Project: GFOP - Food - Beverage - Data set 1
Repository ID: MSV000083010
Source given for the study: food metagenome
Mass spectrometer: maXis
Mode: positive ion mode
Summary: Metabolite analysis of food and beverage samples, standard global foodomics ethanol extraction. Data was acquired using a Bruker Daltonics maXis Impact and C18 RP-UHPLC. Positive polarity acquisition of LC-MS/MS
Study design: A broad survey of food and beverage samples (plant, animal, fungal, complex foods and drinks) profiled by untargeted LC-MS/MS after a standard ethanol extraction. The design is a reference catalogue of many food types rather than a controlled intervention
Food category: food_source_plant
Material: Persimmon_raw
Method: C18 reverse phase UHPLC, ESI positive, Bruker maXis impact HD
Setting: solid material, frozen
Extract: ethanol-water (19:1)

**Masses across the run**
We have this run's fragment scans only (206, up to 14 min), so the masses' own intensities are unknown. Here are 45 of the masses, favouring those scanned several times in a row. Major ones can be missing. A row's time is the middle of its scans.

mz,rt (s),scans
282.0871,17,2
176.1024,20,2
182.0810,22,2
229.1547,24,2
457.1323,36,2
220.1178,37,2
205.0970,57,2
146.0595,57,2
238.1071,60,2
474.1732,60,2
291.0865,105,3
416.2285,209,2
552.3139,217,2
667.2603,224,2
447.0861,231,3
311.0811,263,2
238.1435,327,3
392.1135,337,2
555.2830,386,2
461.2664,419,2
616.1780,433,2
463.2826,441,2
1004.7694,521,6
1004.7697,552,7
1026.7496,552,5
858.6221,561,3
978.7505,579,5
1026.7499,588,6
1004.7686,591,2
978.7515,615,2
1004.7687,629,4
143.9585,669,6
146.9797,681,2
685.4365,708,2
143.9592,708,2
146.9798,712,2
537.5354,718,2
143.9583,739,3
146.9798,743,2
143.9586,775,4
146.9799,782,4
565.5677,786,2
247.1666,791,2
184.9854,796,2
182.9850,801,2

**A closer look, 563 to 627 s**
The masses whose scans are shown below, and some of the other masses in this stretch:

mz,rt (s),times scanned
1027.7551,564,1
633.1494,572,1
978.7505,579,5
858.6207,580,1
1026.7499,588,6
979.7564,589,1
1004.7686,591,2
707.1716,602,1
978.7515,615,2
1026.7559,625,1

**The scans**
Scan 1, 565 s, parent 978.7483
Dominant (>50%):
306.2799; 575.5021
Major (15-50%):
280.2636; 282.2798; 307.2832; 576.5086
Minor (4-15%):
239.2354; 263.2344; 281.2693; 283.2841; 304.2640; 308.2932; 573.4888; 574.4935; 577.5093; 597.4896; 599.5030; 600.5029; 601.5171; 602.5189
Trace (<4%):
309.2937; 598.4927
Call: Ion C57H105NO9P+, likely [M+H]+ of C57H104NO9P; structure open.

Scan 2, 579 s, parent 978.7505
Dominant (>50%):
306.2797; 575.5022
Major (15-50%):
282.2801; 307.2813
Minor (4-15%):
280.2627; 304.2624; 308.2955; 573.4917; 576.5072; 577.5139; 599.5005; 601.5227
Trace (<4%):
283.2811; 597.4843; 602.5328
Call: The ion is C57H105NO9P+.

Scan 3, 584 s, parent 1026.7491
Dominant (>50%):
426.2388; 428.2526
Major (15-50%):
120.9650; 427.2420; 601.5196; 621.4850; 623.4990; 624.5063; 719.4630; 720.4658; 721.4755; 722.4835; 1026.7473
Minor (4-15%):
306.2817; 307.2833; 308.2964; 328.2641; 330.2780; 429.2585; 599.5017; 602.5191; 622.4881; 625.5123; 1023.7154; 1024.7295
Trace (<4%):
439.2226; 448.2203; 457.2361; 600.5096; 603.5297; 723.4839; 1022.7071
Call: Ion C59H106NNaO9P+, likely [M+Na]+ of C59H106NO9P; structure open. Class: Glycerophospholipids.
Candidates for C59H106NO9P [M+Na]+, with the chance of each: CCCCCC=CCC=CCCCCCCCC(=O)NCCOP(=O)(O)OCC(COC(=O)CCCCCCCC=CCC=CCCCCC)OC(=O)CCCCCCCC=CCCCCCCCC: 26% | other: 74%
Peaks: m/z 1026.7473 precursor | m/z 624.5063 C35H72NNaO4P+ | m/z 428.2526 C20H40NNaO5P+ | m/z 330.2780 C22H36NO+

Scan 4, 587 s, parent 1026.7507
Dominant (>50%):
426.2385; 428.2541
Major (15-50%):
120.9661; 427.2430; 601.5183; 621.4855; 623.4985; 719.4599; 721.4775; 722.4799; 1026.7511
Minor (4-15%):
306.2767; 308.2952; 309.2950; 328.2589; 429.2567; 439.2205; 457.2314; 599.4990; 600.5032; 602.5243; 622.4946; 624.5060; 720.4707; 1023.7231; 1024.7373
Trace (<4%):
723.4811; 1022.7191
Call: Ion C59H106NNaO9P+, likely [M+Na]+ of C59H106NO9P; structure open. Class: Glycerophospholipids.
Candidates for C59H106NO9P [M+Na]+, with the chance of each: CCCCCC=CCC=CCCCCCCCC(=O)NCCOP(=O)(O)OCC(COC(=O)CCCCCCCC=CCC=CCCCCC)OC(=O)CCCCCCCC=CCCCCCCCC: 26% | other: 74%
Peaks: m/z 1026.7511 precursor | m/z 624.5060 C35H72NNaO4P+ | m/z 622.4946 C37H69NO4P+ | m/z 601.5183 C39H69O4+ | m/z 599.4990 C37H68NaO4+ | m/z 457.2314 C21H39NaO7P+ | m/z 439.2205 C21H37NaO6P+ | m/z 328.2589 C20H35NNaO+ | m/z 308.2952 C20H38NO+ | m/z 306.2767 C18H37NNaO+

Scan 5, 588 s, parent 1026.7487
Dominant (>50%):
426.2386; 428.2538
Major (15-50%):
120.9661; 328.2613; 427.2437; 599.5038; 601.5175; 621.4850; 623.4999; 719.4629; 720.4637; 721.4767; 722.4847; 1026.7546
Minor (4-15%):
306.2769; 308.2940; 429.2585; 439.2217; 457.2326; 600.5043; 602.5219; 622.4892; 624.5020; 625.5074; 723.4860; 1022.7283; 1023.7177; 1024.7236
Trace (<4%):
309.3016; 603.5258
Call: Ion C59H106NNaO9P+, likely [M+Na]+ of C59H106NO9P; structure open. Class: Glycerophospholipids.
Candidates for C59H106NO9P [M+Na]+, with the chance of each: CCCCCC=CCC=CCCCCCCCC(=O)NCCOP(=O)(O)OCC(COC(=O)CCCCCCCC=CCC=CCCCCC)OC(=O)CCCCCCCC=CCCCCCCCC: 26% | other: 74%
Peaks: m/z 1026.7546 precursor | m/z 722.4847 C42H70NNaO5P+ | m/z 599.5038 C39H67O4+ | m/z 308.2940 C20H38NO+ | m/z 306.2769 C18H37NNaO+

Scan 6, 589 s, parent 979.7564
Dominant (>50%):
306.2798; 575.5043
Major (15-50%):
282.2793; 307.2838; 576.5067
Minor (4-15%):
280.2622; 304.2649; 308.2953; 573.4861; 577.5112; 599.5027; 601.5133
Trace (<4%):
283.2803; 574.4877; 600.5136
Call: Best ion formula, uncertain: C57H105NO9P+. The selected precursor is its M+1 isotope peak.

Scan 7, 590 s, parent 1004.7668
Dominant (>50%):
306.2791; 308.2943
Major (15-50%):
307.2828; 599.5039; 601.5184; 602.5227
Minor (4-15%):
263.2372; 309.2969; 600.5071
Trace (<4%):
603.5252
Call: Elutes with scan 3, and the two masses fit one molecule, C59H106NO9P, as [M+Na]+ there and [M+H]+ here. So this ion is probably C59H107NO9P+.
Peaks: m/z 601.5184 C39H69O4+ | m/z 599.5039 C39H67O4+ | m/z 308.2943 C20H38NO+ | m/z 306.2791 C20H36NO+ | m/z 263.2372 C18H31O+

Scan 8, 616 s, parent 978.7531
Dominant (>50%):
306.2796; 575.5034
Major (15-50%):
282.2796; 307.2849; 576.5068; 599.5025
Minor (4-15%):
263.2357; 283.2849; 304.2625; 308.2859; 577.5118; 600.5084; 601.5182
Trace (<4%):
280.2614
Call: Ion C57H105NO9P+, likely [M+H]+ of C57H104NO9P; structure open. Class: Glycerophospholipids.
Candidates for C57H104NO9P [M+H]+, with the chance of each: CCCCCC=CCC=CCCCCCCCC(=O)NCCOP(=O)(O)OCC(COC(=O)CCCCCCCCCCCCCCC)OC(=O)CCCCCCCC=CCC=CCCCCC: 45% | CCCCCC=CCC=CCCCCCCCC(=O)NCCOP(=O)(O)OCC(COC(=O)CCCCCCCC=CCC=CCCCCC)OC(=O)CCCCCCCCCCCCCCC: 25% | other: 30%
Peaks: m/z 601.5182 C39H69O4+ | m/z 599.5025 C39H67O4+ | m/z 575.5034 C37H67O4+ | m/z 306.2796 C20H36NO+ | m/z 304.2625 C20H34NO+ | m/z 282.2796 C18H36NO+ | m/z 263.2357 C18H31O+

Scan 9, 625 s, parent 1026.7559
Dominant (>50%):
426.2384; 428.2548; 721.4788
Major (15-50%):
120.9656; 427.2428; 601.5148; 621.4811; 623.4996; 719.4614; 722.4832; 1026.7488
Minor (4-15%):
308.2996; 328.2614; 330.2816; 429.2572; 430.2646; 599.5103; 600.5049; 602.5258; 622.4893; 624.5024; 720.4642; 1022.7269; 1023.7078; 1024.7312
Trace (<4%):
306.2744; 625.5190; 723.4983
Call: Ion C59H106NNaO9P+, likely [M+Na]+ of C59H106NO9P; structure open. Class: Glycerophospholipids.
Candidates for C59H106NO9P [M+Na]+, with the chance of each: CCCCCC=CCC=CCCCCCCCC(=O)NCCOP(=O)(O)OCC(COC(=O)CCCCCCCC=CCC=CCCCCC)OC(=O)CCCCCCCC=CCCCCCCCC: 26% | other: 74%

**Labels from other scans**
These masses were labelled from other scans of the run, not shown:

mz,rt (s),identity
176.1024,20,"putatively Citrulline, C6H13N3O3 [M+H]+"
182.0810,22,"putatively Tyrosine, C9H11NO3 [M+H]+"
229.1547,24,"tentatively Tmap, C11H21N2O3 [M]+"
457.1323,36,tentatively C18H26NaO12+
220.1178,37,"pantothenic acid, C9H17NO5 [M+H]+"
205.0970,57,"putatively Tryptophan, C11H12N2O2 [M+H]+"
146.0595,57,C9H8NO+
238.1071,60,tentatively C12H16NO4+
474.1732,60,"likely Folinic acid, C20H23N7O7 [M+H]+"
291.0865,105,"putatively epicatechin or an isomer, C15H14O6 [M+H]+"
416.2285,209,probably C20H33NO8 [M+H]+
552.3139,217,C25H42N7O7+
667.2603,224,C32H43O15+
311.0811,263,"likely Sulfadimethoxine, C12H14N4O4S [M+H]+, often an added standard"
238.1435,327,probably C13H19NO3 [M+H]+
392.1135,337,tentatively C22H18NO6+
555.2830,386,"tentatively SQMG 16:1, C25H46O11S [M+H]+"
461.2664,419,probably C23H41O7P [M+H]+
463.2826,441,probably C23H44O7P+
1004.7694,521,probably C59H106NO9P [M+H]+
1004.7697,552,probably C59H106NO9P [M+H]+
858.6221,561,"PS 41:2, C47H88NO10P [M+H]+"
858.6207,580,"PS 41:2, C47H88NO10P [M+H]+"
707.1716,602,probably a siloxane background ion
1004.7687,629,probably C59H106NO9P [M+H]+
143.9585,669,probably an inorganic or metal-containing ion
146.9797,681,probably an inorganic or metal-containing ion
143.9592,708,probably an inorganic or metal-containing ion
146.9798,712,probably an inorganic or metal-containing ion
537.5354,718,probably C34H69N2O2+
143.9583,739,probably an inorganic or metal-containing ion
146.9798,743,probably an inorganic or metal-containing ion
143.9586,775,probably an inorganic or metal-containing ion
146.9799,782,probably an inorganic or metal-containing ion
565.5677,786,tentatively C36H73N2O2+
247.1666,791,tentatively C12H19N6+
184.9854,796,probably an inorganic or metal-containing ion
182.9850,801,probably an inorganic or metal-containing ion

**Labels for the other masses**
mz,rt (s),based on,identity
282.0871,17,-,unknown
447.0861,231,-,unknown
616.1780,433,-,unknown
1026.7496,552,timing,probably [M+Na]+ of the molecule that gives 1004.7697 (C59H106NO9P)
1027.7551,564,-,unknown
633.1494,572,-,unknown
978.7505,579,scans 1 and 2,probably C57H104NO9P [M+H]+
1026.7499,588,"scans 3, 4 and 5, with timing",probably [M+Na]+ of the molecule that gives 1004.7686 (C59H106NO9P)
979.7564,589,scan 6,perhaps an isotope peak of C57H105NO9P+
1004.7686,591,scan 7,probably C59H106NO9P [M+H]+
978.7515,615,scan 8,probably C57H104NO9P [M+H]+
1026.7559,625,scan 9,probably C59H106NO9P [M+Na]+
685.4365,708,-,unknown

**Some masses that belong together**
- At 552 s, 2 masses probably come from one molecule, C59H106NO9P: 1004.7697 [M+H]+ and 1026.7496 [M+Na]+.
- At 591 s, 2 masses probably come from one molecule, C59H106NO9P: 1004.7686 [M+H]+ and 1026.7499 [M+Na]+.